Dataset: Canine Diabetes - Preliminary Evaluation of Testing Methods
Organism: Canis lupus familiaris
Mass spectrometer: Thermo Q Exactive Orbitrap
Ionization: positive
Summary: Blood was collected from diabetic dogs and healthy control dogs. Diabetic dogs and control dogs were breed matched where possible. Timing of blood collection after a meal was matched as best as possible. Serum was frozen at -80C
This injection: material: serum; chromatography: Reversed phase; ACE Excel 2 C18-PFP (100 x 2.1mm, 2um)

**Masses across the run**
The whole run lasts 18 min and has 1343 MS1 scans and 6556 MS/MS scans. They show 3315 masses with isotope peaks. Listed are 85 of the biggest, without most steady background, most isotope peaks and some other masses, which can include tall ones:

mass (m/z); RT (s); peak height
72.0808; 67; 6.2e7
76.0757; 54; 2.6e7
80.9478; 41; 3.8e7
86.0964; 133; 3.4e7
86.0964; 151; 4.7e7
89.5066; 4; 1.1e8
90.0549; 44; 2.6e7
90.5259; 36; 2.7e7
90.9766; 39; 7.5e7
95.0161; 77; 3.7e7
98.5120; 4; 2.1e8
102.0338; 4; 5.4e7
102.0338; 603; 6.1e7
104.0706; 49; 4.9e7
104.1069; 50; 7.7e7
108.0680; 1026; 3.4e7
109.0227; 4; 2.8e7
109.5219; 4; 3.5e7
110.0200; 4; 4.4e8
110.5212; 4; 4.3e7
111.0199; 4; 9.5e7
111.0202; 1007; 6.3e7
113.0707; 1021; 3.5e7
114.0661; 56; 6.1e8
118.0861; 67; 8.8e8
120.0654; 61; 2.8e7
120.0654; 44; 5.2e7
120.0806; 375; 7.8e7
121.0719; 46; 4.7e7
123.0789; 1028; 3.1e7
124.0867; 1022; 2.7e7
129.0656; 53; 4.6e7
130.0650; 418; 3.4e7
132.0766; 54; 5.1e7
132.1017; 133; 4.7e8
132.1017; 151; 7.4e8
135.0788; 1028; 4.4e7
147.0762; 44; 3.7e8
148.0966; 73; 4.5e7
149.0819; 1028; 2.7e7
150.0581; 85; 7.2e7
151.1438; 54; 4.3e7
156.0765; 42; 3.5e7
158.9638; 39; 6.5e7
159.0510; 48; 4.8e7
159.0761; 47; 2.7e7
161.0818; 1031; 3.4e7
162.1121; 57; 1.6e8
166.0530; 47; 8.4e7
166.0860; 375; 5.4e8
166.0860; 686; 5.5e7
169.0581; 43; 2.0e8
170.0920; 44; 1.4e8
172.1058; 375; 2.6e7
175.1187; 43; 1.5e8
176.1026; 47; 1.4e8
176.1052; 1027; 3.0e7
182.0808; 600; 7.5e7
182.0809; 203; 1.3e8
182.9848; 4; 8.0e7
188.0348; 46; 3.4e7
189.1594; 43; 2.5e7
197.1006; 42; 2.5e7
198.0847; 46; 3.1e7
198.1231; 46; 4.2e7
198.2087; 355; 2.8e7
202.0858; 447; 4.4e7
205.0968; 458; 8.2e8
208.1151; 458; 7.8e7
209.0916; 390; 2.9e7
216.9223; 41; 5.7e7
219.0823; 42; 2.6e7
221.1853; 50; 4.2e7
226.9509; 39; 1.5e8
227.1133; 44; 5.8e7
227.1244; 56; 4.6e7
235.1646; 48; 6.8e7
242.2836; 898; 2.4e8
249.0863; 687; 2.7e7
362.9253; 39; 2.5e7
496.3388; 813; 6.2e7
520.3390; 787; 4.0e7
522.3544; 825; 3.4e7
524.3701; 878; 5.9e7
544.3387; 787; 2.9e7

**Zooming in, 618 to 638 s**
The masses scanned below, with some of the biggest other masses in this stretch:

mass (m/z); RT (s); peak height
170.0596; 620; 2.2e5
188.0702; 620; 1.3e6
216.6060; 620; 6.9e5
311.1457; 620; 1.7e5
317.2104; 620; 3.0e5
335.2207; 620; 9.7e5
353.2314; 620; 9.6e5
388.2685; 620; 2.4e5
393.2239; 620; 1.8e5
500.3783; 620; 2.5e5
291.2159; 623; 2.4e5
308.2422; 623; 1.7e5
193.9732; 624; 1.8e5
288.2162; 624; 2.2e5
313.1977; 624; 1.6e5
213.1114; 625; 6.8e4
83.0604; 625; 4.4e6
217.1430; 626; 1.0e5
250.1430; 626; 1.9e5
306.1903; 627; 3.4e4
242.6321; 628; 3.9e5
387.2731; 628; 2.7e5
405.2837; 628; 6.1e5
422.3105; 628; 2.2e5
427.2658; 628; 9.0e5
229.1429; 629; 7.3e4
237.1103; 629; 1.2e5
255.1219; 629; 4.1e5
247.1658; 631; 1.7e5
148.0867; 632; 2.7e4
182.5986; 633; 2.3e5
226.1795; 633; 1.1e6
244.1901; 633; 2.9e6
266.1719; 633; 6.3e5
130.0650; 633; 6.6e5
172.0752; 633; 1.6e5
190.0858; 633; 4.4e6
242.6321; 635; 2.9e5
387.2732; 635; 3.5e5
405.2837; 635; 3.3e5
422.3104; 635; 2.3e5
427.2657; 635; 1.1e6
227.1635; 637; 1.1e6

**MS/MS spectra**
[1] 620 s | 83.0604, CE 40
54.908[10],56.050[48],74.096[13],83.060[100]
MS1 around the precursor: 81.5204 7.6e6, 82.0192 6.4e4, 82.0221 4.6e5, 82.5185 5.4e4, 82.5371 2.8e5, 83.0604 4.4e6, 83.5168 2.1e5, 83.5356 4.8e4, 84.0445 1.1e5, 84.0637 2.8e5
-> Losses from the precursor: HCN to 56.050. Ion formula C4H7N2+; adduct and structure open. This scan alone may not settle the call. (p = 0.98).
Possible structures for C4H6N2 [M+H]+ (probability): Fomepizole, Cc1cn[nH]c1 13%; other 87%

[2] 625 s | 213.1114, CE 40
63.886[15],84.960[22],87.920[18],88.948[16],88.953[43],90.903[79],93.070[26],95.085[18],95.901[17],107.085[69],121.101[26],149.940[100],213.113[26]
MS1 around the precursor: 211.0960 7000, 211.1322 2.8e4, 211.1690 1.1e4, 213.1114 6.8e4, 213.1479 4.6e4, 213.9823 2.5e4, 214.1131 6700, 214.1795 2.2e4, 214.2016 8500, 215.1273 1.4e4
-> Formula: undetermined. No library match.

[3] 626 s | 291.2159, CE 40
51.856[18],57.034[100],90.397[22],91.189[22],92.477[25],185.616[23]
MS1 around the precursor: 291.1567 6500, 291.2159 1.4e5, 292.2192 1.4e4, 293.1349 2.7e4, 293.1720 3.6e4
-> Ion formula C15H31O5+; adduct and structure open. This scan alone may not settle the call. Some main peaks are unassigned, so the spectrum may be mixed.

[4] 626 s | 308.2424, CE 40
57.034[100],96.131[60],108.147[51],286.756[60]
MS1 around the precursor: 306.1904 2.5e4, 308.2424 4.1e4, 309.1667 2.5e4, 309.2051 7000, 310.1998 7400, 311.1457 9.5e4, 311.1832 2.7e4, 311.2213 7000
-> Ion formula C15H34NO5+; adduct and structure open. Another ion of the same compound would help confirm this. Some main peaks are unassigned, so the spectrum may be mixed.

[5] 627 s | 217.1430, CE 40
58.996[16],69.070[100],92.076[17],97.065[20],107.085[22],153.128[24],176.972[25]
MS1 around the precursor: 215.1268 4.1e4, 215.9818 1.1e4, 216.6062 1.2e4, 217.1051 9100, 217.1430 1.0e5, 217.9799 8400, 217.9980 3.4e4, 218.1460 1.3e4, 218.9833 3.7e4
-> Losses from the precursor: CH2O2 + H2O to 153.128. Tentative composition C11H21O4+. (p = 0.90)

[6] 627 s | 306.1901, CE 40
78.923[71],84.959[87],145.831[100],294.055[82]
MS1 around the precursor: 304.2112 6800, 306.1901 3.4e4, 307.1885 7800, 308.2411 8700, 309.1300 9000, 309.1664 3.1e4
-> Tentative composition C14H28NO6+. Another ion of the same compound would help confirm this. Some main peaks are unassigned, so the spectrum may be mixed.

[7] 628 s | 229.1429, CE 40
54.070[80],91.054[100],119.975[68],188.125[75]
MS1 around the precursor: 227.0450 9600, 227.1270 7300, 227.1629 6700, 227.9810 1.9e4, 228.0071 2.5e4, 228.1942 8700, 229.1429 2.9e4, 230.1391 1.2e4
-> Tentative composition C12H21O4+. Some main peaks are unassigned, so the spectrum may be mixed.

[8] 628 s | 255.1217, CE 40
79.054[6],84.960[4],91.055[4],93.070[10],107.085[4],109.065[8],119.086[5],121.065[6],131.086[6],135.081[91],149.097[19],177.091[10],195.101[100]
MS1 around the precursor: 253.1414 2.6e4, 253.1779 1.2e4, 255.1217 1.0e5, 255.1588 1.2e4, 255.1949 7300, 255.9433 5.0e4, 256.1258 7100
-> Ion C13H19O5+, likely [M+H]+ of C13H18O5; structure open. (p = 0.91).
Possible structures for C13H18O5 [M+H]+ (probability): 3,4-dimethyl-5-carboxyethyl-2-furanbutanoic acid, Cc1c(CCCC(=O)O)oc(CCC(=O)O)c1C 26%; 4-methyl-5-carboxyethyl-2-furanpentanoic acid, Cc1cc(CCCCC(=O)O)oc1CCC(=O)O 11%; CC1CCC2CC(=O)OC3OC4CCC1C23OO4 9%; CC12CCC3CCCC4CC(=O)OC(O1)C34OO2 5%; CC12OCCC3(CCCC4CC(=O)OCC43O1)O2 4%; other 45%

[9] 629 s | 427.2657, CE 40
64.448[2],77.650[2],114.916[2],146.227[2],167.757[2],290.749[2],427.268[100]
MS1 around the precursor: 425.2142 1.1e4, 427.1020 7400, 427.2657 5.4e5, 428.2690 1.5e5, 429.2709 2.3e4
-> Ion formula C21H40NaO7+; adduct and structure open. Another ion of the same compound would help confirm this.

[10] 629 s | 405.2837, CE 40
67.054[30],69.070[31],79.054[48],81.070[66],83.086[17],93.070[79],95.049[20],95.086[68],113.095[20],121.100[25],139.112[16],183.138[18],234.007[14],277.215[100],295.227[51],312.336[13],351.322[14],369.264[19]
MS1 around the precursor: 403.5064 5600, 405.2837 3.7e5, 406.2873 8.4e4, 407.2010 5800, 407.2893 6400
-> Appears at about the same time as scan 9, and together they fit one molecule, C21H40O7, as [M+Na]+ there and [M+H]+ here. The ion is then C21H41O7+.

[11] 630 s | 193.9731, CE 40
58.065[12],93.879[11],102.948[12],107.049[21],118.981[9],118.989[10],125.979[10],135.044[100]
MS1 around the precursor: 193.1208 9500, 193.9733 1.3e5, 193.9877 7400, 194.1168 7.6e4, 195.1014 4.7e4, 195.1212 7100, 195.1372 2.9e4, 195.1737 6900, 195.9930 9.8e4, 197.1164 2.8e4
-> Formula: undetermined. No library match.

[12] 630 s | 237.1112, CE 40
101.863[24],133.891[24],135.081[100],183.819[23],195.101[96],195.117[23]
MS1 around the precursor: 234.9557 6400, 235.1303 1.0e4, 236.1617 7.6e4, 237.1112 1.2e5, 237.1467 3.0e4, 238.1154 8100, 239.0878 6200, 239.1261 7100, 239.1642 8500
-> Losses from the precursor: C2H2O to 195.101. Tentative composition C13H17O4+. Another ion of the same compound would help confirm this. (p = 0.80)

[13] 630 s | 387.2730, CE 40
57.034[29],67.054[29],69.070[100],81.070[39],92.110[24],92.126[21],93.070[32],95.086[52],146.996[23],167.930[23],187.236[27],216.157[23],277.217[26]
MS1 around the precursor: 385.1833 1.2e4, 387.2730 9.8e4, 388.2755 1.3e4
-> Tentative composition C21H39O6+. (p = 0.85)

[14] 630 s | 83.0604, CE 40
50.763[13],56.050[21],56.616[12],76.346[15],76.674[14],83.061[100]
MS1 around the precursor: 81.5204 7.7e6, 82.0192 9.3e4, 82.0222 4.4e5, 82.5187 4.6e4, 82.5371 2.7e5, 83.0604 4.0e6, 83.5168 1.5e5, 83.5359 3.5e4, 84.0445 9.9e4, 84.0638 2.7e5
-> Losses from the precursor: HCN to 56.050. Ion formula C4H7N2+; adduct and structure open. This scan alone may not settle the call.

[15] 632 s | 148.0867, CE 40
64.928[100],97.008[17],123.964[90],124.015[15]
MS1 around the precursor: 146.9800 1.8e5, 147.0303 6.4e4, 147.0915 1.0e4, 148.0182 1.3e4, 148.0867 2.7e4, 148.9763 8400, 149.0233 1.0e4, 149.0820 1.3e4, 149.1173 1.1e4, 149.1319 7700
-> Tentative composition C8H10N3+. Another ion of the same compound would help confirm this. Some main peaks are unassigned, so the spectrum may be mixed.

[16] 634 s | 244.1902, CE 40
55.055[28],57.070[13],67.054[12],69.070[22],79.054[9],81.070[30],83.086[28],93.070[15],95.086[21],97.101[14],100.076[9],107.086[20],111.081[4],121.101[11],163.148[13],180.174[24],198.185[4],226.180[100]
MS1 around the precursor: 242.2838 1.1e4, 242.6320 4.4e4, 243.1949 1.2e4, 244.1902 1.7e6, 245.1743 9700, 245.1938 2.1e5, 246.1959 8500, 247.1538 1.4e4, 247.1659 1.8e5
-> Ion C13H26NO3+, likely [M+H]+ of C13H25NO3; structure open. (p = 0.97)

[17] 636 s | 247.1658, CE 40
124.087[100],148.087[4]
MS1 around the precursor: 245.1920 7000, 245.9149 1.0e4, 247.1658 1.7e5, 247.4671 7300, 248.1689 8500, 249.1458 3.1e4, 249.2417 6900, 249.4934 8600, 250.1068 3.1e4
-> Ion formula C12H19N6+; adduct and structure open. This scan alone may not settle the call. (p = 0.97)

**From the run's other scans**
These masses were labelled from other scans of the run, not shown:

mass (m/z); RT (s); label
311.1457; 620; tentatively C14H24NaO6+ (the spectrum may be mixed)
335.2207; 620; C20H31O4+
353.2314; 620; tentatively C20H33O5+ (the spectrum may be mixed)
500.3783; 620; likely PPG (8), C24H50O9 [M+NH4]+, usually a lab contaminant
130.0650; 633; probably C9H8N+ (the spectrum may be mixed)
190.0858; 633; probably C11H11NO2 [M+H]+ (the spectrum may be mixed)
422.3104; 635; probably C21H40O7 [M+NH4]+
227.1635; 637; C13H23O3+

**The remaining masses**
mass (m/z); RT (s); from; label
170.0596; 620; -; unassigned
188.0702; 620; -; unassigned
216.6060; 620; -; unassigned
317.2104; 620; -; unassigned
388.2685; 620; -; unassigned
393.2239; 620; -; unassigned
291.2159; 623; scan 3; probably C15H31O5+ (the spectrum may be mixed)
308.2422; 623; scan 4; probably C15H34NO5+ (the spectrum may be mixed)
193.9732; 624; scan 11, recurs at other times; unassigned (perhaps background, or a peak's tail)
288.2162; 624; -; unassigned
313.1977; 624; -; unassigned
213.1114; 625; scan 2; unassigned
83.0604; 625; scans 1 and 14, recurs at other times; probably C4H7N2+ (perhaps background, or a peak's tail)
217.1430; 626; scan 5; tentatively C11H21O4+
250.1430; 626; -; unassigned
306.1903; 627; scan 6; tentatively C14H28NO6+ (the spectrum may be mixed)
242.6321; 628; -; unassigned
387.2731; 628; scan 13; tentatively C21H39O6+
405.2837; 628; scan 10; probably C21H40O7 [M+H]+
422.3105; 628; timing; probably [M+NH4]+ of the molecule that gives 405.2837 (C21H40O7)
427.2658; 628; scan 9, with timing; probably [M+Na]+ of the molecule that gives 405.2837 (C21H40O7)
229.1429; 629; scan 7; tentatively C12H21O4+ (the spectrum may be mixed)
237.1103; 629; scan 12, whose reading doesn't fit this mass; unassigned
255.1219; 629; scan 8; probably C13H18O5 [M+H]+
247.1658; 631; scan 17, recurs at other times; probably C12H19N6+ (perhaps background, or a peak's tail)
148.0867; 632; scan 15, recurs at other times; tentatively C8H10N3+ (the spectrum may be mixed) (perhaps background, or a peak's tail)
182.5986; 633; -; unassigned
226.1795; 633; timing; probably [M+H-H2O]+ of the molecule that gives 244.1901 (C13H25NO3)
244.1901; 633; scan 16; probably C13H25NO3 [M+H]+
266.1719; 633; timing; probably [M+Na]+ of the molecule that gives 244.1901 (C13H25NO3)
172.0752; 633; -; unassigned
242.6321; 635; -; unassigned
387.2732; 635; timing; probably [M+H-H2O]+ of the molecule that gives 422.3104 (C21H40O7)
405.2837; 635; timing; probably [M+H]+ of the molecule that gives 422.3104 (C21H40O7)
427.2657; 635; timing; probably [M+Na]+ of the molecule that gives 422.3104 (C21H40O7)

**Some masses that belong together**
- At 628 s, 3 masses probably come from one molecule, C21H40O7: 405.2837 [M+H]+, 427.2658 [M+Na]+ and 422.3105 [M+NH4]+.
- At 633 s, 3 masses probably come from one molecule, C13H25NO3: 244.1901 [M+H]+, 266.1719 [M+Na]+ and 226.1795 [M+H-H2O]+.
- At 635 s, 4 masses probably come from one molecule, C21H40O7: 422.3104 [M+NH4]+, 405.2837 [M+H]+, 427.2657 [M+Na]+ and 387.2732 [M+H-H2O]+.